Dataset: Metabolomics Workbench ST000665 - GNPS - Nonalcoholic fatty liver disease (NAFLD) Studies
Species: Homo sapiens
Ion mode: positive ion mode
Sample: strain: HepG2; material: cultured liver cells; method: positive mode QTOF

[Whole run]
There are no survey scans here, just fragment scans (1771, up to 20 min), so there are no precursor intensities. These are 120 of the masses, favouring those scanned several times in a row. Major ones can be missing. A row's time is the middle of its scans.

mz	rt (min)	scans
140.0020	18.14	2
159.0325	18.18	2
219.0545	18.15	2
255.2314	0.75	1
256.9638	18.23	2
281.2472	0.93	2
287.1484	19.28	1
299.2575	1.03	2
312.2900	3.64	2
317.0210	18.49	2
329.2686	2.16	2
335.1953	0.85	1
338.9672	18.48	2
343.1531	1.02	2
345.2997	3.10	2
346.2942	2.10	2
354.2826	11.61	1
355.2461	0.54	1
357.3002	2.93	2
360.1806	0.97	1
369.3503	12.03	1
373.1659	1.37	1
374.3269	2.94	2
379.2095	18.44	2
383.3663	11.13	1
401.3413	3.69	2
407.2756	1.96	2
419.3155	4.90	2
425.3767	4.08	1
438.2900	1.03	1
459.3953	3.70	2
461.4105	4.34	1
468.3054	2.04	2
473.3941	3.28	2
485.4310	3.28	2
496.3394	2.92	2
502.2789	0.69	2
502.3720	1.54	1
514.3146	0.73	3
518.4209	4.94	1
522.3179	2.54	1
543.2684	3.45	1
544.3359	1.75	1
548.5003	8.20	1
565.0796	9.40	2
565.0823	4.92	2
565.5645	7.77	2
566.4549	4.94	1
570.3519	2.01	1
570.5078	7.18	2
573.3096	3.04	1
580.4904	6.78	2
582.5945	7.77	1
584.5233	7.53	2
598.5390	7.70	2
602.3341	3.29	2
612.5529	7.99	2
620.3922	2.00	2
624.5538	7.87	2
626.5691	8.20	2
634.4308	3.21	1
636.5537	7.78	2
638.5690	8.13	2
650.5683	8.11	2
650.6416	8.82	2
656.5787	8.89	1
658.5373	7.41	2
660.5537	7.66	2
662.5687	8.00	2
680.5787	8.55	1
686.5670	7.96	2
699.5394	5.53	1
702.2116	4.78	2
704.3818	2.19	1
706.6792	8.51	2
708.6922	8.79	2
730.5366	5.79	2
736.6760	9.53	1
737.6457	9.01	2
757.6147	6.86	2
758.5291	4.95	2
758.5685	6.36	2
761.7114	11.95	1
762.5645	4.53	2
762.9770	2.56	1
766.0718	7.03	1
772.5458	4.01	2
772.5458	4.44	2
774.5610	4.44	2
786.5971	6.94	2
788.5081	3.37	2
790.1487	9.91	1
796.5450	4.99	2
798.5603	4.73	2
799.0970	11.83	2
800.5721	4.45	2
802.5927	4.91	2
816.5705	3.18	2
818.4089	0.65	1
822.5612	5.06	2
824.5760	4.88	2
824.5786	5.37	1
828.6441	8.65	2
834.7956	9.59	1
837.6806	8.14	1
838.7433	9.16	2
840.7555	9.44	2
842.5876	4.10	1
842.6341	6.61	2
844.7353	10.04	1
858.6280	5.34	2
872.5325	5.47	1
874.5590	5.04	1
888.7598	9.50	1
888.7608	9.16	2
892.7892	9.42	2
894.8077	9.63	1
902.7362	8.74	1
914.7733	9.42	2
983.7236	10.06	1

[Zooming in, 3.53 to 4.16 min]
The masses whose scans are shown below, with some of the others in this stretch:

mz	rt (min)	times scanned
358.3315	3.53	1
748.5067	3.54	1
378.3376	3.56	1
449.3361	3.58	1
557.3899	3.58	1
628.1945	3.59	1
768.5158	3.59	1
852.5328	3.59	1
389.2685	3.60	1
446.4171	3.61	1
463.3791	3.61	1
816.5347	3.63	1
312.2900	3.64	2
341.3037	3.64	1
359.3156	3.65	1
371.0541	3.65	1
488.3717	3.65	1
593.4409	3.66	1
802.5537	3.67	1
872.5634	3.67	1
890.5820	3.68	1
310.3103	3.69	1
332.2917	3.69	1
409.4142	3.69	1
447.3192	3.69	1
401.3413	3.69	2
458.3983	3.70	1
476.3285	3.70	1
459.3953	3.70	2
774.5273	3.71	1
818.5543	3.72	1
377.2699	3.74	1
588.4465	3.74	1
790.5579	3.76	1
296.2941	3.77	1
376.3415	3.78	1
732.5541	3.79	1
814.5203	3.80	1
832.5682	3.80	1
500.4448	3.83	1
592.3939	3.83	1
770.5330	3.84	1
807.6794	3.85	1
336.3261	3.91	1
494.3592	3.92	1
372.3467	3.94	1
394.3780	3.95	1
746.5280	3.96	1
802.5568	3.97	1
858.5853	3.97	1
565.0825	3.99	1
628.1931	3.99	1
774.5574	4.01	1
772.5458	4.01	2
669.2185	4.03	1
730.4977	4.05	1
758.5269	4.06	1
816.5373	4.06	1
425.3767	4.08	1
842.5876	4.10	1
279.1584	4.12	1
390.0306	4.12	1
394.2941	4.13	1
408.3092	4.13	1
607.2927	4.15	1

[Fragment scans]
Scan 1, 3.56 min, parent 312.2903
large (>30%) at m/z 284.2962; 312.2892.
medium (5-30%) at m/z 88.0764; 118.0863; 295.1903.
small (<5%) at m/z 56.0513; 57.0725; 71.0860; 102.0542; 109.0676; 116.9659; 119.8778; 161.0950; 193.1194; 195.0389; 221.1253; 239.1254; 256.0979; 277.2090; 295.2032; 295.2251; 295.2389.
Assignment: Ion formula C19H38NO2+; adduct and structure open. Confidence 0.98.
Annotated peaks:
  312.2892: C19H38NO2+ precursor
  284.2962: C18H38NO+
  118.0863: C5H12NO2+
  102.0542: C4H8NO2+
  88.0764: C4H10NO+
  71.0860: C5H11+

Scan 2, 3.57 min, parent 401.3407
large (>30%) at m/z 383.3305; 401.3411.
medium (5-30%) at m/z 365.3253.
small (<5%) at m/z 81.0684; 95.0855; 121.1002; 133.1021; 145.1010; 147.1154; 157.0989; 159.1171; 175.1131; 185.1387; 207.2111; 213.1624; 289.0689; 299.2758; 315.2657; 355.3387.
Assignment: Ion formula C27H45O2+; adduct and structure open. Confidence 1.00.
Annotated peaks:
  401.3411: C27H45O2+ precursor
  383.3305: C27H43O+
  213.1624: C16H21+
  175.1131: C12H15O+
  95.0855: C7H11+

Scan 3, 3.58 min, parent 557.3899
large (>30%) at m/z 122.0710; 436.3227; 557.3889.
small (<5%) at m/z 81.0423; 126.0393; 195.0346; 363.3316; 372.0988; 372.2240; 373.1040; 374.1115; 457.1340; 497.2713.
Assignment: Ion C32H53N4O2S+, likely [M]+ of C32H53N4O2S; structure open. Confidence 0.93. Likely class: Diazines.
Chance of each structure for C32H53N4O2S [M]+:
  0.12 CCCCCCCCC=CCCCCCCCCCC(=O)OCCc1sc[n+](Cc2cnc(C)nc2N)c1C (in silico)
  0.08 CCCCCCCCC=CCCCCCCCCCC(=O)Nc1nc(C)ncc1C[n+]1csc(CCO)c1C (in silico)
  0.80 not listed
Annotated peaks:
  557.3889: C32H53N4O2S+ precursor
  195.0346: C7H7N4OS+
  122.0710: C6H8N3+

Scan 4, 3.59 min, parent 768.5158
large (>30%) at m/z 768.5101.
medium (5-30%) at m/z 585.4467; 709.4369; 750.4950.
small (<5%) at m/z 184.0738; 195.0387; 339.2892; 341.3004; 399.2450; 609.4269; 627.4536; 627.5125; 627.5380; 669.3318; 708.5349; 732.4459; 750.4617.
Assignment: Ion C40H76NNaO9P+, likely [M+Na]+ of C40H76NO9P; structure open. Confidence 0.74. Likely class: Glycerophospholipids.
Annotated peaks:
  768.5101: C40H76NNaO9P+ precursor
  709.4369: C37H67NaO9P+
  195.0387: C4H13NaO5P+

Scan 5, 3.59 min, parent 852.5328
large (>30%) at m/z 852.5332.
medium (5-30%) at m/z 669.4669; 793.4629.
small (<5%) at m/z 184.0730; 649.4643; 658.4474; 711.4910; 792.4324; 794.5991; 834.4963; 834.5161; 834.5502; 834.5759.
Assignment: Ion C44H80NNaO11P+, likely [M+Na]+ of C44H80NO11P; structure open. Confidence 0.74. Likely class: Glycerophospholipids.
Chance of each structure for C44H80NO11P [M+Na]+:
  0.09 p-isopge2-pc, CCCCCCCCCCCCCCCC(=O)OCC(COP(=O)([O-])OCC[N+](C)(C)C)OC(=O)CCCC=CCC1C(=O)CC(O)C1C=CC(O)CCCCC
  0.05 CCCCCC=CCC(O)C(O)CCCCCCCC(=O)OCC(COP(=O)([O-])OCC[N+](C)(C)C)OC(=O)CCCCCCCCc1oc(CCC)c(C)c1C
  0.04 CCCCCC=CCC(O)C(O)CCCCCCCC(=O)OC(COC(=O)CCCCCCCCc1oc(CCC)c(C)c1C)COP(=O)([O-])OCC[N+](C)(C)C
  0.04 CCCCCCCCCCCCCCCC(=O)OCC(COP(=O)([O-])OCC[N+](C)(C)C)OC(=O)CCCC=CCC(C(C)=O)C(C=O)C=CC(O)CCCCC
  0.78 not listed
Annotated peaks:
  852.5332: C44H80NNaO11P+ precursor
  793.4629: C41H71NaO11P+

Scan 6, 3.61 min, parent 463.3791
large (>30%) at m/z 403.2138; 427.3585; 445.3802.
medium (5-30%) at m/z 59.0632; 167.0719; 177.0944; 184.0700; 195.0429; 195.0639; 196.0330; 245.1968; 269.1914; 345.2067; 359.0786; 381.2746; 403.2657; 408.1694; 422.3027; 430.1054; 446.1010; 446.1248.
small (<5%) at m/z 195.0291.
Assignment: Ion formula probably C29H51O4+. A better scan would help confirm this.

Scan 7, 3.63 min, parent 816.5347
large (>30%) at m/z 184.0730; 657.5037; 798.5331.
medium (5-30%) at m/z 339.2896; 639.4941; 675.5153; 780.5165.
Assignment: Ion formula probably C43H79NO11P+. Confidence 0.60.
Annotated peaks:
  798.5331: C43H77NO10P+
  780.5165: C43H75NO9P+
  339.2896: C21H39O3+
  184.0730: C5H15NO4P+

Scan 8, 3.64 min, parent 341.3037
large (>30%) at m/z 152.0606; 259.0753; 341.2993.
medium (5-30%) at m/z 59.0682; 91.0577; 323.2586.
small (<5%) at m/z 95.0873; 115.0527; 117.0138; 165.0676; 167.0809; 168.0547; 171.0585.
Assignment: Ion formula probably C21H41O3+. A better scan would help confirm this.

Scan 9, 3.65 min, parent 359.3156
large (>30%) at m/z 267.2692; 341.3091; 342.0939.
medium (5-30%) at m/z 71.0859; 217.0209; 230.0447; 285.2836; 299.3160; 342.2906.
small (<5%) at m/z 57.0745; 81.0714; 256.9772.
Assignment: Ion formula C21H43O4+; adduct and structure open. A better scan would help confirm this.

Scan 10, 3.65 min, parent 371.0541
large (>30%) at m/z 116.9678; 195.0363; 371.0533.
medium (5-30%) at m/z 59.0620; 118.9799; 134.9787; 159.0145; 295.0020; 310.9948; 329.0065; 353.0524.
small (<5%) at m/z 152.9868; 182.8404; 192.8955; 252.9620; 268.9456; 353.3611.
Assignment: Reads as metal adduct ion. Confidence 0.78.

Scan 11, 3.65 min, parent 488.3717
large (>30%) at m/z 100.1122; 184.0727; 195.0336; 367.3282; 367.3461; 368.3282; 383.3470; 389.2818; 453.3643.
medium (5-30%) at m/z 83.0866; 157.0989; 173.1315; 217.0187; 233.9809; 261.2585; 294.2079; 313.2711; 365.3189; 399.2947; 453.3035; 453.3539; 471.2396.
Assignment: By mass alone: 100.1122 C6H14N+, 83.0866 C6H11+.

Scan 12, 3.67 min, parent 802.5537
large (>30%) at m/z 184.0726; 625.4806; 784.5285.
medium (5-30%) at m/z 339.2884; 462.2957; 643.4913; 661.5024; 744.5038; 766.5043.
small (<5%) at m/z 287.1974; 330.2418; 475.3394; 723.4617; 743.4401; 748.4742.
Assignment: Ion formula probably C43H81NO10P+. Confidence 0.52.
Annotated peaks:
  475.3394: C29H47O5+
  462.2957: C23H45NO6P+
  339.2884: C21H39O3+
  184.0726: C5H15NO4P+

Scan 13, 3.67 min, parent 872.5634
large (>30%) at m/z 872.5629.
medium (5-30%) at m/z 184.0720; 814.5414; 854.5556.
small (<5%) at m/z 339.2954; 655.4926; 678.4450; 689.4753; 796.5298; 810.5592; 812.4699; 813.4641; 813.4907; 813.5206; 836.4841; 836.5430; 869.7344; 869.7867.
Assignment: Mass differences fit H2O to 854.5556, 2 H2O to 836.5430, C3H9N to 813.4907.

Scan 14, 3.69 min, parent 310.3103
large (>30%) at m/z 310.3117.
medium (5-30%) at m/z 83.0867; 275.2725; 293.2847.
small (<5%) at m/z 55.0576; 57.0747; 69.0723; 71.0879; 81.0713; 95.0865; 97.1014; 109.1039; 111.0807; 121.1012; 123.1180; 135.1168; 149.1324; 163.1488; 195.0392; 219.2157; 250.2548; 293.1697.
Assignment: Likely the lipid FA 20:1 amide (C20H39NO, [M+H]+). Confidence 0.74.
Annotated peaks:
  310.3117: C20H40NO+ precursor
  293.2847: C20H37O+
  275.2725: C20H35+
  250.2548: C17H32N+
  163.1488: C12H19+
  149.1324: C11H17+
  135.1168: C10H15+
  123.1180: C9H15+
  121.1012: C9H13+
  111.0807: C7H11O+
  97.1014: C7H13+
  95.0865: C7H11+
  83.0867: C6H11+
  81.0713: C6H9+

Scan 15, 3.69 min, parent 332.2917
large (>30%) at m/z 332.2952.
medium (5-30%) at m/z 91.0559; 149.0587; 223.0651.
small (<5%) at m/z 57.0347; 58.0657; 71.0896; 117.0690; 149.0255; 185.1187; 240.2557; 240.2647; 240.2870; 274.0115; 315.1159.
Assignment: Appears at about the same time as scan 14, and together they fit one molecule, C20H39NO, as [M+H]+ there and [M+Na]+ here. The ion is then C20H39NNaO+.

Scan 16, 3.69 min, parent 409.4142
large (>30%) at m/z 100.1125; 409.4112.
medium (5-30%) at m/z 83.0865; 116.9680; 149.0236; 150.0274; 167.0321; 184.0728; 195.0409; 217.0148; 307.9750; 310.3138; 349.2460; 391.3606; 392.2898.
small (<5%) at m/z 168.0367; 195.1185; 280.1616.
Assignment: By mass alone: 100.1125 C6H14N+, 83.0865 C6H11+.

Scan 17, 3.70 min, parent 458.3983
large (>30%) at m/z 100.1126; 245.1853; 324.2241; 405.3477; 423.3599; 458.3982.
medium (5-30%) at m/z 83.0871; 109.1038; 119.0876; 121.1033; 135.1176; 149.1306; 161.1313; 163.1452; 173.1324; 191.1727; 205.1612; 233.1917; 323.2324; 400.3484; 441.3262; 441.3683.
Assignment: Ion formula probably C30H52NO2+.

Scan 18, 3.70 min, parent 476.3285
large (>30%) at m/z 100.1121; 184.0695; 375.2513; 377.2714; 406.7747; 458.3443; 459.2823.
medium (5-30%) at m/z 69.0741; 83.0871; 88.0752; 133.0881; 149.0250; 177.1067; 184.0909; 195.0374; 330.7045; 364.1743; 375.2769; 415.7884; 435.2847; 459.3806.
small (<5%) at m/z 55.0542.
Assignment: By mass alone: 100.1121 C6H14N+, 88.0752 C4H10NO+.

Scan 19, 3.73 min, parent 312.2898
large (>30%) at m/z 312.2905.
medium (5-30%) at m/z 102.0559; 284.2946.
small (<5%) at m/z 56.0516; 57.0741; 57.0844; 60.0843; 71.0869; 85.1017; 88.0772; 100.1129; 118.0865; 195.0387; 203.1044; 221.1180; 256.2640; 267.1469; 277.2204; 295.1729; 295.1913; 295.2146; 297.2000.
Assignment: Ion formula C19H38NO2+; adduct and structure open. Confidence 0.98.
Annotated peaks:
  312.2905: C19H38NO2+ precursor
  284.2946: C18H38NO+
  256.2640: C16H34NO+
  118.0865: C5H12NO2+
  102.0559: C4H8NO2+
  100.1129: C6H14N+
  88.0772: C4H10NO+
  85.1017: C6H13+
  71.0869: C5H11+

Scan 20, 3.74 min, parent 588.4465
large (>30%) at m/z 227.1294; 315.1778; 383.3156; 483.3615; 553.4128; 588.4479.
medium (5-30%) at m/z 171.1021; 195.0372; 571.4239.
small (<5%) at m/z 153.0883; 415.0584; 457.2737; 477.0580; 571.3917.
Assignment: Mass differences fit NH3 to 571.4239, H2O + NH3 to 553.4128.

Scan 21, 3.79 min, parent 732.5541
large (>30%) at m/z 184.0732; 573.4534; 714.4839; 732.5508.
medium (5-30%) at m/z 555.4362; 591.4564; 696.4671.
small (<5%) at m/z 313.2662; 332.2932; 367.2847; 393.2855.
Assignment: [M+H]+ of PC 32:1, C40H78NO8P (rule-based lipid annotation).
Annotated peaks:
  732.5508: C40H79NO8P+ precursor
  555.4362: C29H64O7P+
  367.2847: C22H39O4+
  184.0732: C5H15NO4P+

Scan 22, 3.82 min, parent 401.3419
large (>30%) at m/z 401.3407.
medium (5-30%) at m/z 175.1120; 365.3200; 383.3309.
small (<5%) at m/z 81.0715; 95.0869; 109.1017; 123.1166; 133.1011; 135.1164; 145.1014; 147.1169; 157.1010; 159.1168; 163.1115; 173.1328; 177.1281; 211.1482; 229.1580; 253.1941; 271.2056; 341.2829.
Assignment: Ion formula C27H45O2+; adduct and structure open. Confidence 1.00.
Annotated peaks:
  401.3407: C27H45O2+ precursor
  383.3309: C27H43O+
  365.3200: C27H41+
  341.2829: C24H37O+
  271.2056: C19H27O+
  229.1580: C16H21O+
  211.1482: C16H19+
  177.1281: C12H17O+
  175.1120: C12H15O+
  173.1328: C13H17+
  163.1115: C11H15O+
  159.1168: C12H15+
  157.1010: C12H13+
  147.1169: C11H15+
  145.1014: C11H13+
  135.1164: C10H15+
  133.1011: C10H13+
  123.1166: C9H15+
  109.1017: C8H13+
  95.0869: C7H11+

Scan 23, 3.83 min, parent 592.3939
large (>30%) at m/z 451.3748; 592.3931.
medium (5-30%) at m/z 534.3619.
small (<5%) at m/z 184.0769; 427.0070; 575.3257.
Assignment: phosphatidylethanolamine; PE 25:1; C30H58NO8P; [M+H]+.

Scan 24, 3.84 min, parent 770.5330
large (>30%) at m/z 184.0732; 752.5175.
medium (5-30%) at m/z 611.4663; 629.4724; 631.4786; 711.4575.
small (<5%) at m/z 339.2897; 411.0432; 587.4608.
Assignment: Likely the lipid PC 34:4;O (C42H76NO9P, [M+H]+). Confidence 0.83.
Annotated peaks:
  752.5175: C42H75NO8P+
  711.4575: C39H68O9P+
  184.0732: C5H15NO4P+

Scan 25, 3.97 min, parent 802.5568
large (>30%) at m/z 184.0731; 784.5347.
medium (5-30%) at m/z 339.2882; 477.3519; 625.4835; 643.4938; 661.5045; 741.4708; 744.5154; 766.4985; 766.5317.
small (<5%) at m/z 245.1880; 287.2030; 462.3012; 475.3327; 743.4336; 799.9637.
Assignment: Ion formula probably C43H81NO10P+. Confidence 0.52.
Annotated peaks:
  744.5154: C40H75NO9P+
  661.5045: C40H69O7+
  477.3519: C29H50O3P+
  339.2882: C21H39O3+
  184.0731: C5H15NO4P+

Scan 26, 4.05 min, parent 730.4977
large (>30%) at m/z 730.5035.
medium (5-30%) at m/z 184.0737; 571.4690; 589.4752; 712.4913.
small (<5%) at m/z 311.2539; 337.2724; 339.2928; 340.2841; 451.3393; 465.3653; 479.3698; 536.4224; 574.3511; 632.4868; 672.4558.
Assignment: Mass differences fit H2O to 712.4913. Ranked ion formulas (unconfirmed): C39H73NO9P+ 0.52. The first would be C39H72NO9P as [M+H]+. Assuming C39H73NO9P+: fragment formulas: 712.4913 C39H71NO8P+, 589.4752 C37H66O3P+, 574.3511 C29H53NO8P+, 479.3698 C29H52O3P+, 340.2841 C20H38NO3+, 184.0737 C5H15NO4P+.

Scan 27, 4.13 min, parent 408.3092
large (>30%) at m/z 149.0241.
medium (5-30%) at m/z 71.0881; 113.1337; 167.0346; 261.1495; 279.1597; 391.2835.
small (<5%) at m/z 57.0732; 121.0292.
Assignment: Ion C24H42NO4+, likely [M+NH4]+ of C24H38O4; structure open. Confidence 0.96. Likely class: Benzene and substituted derivatives.
Chance of each structure for C24H38O4 [M+NH4]+:
  0.43 Bis(2-ethylhexyl) terephthalate, CCCCC(CC)COC(=O)c1ccc(C(=O)OCC(CC)CCCC)cc1
  0.05 bis(2-ethylhexyl) benzene-1,3-dicarboxylate, CCCCC(CC)COC(=O)c1cccc(C(=O)OCC(CC)CCCC)c1
  0.52 not listed
Annotated peaks:
  391.2835: C24H39O4+
  279.1597: C16H23O4+
  167.0346: C8H7O4+
  149.0241: C8H5O3+
  113.1337: C8H17+

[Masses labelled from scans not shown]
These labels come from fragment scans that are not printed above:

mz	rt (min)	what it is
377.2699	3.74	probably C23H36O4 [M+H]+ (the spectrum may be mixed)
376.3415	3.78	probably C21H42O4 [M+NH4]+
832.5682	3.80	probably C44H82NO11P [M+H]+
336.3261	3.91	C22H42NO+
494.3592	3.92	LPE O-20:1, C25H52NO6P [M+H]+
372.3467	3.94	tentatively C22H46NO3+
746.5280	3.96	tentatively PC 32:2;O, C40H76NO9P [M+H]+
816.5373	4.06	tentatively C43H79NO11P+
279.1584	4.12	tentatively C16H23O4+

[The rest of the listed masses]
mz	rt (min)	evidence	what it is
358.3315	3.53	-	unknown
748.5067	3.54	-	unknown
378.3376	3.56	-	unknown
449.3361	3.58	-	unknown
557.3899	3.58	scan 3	probably C32H53N4O2S [M]+
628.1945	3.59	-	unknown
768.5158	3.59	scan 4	probably C40H76NO9P [M+Na]+
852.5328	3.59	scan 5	probably C44H80NO11P [M+Na]+
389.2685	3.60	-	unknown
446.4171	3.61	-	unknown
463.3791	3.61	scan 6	tentatively C29H51O4+
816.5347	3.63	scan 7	tentatively C43H79NO11P+
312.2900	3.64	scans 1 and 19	C19H38NO2+
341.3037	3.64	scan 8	tentatively C21H41O3+
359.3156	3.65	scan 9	probably C21H43O4+
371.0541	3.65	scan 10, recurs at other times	probably a metal adduct ion (perhaps background, or a peak's tail)
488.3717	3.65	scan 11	unknown
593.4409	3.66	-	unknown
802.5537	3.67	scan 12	tentatively C43H81NO10P+
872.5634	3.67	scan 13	unknown
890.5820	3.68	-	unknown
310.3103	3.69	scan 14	likely FA 20:1 amide, C20H39NO [M+H]+
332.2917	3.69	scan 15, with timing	probably [M+Na]+ of the molecule that gives 310.3103 (likely FA 20:1 amide)
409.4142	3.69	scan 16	unknown
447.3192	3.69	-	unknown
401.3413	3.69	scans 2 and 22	C27H45O2+
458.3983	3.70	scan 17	tentatively C30H52NO2+
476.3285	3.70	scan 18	unknown
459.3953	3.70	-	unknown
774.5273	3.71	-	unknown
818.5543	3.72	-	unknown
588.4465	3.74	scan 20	unknown
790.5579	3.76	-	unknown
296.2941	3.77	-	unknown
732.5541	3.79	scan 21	PC 32:1, C40H78NO8P [M+H]+
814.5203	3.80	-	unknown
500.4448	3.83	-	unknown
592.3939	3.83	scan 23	PE 25:1, C30H58NO8P [M+H]+
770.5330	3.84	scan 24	likely PC 34:4;O, C42H76NO9P [M+H]+
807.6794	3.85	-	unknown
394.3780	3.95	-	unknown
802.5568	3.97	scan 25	tentatively C43H81NO10P+
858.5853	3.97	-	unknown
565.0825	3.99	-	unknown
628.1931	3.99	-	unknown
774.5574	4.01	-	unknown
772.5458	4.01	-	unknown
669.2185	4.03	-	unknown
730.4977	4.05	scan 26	unknown
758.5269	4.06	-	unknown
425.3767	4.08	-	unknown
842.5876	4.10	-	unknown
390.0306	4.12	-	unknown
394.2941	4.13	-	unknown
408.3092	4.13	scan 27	probably C24H38O4 [M+NH4]+
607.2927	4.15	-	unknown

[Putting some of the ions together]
- At 3.69 min, 2 masses probably come from one molecule, likely FA 20:1 amide (C20H39NO): 310.3103 [M+H]+ and 332.2917 [M+Na]+.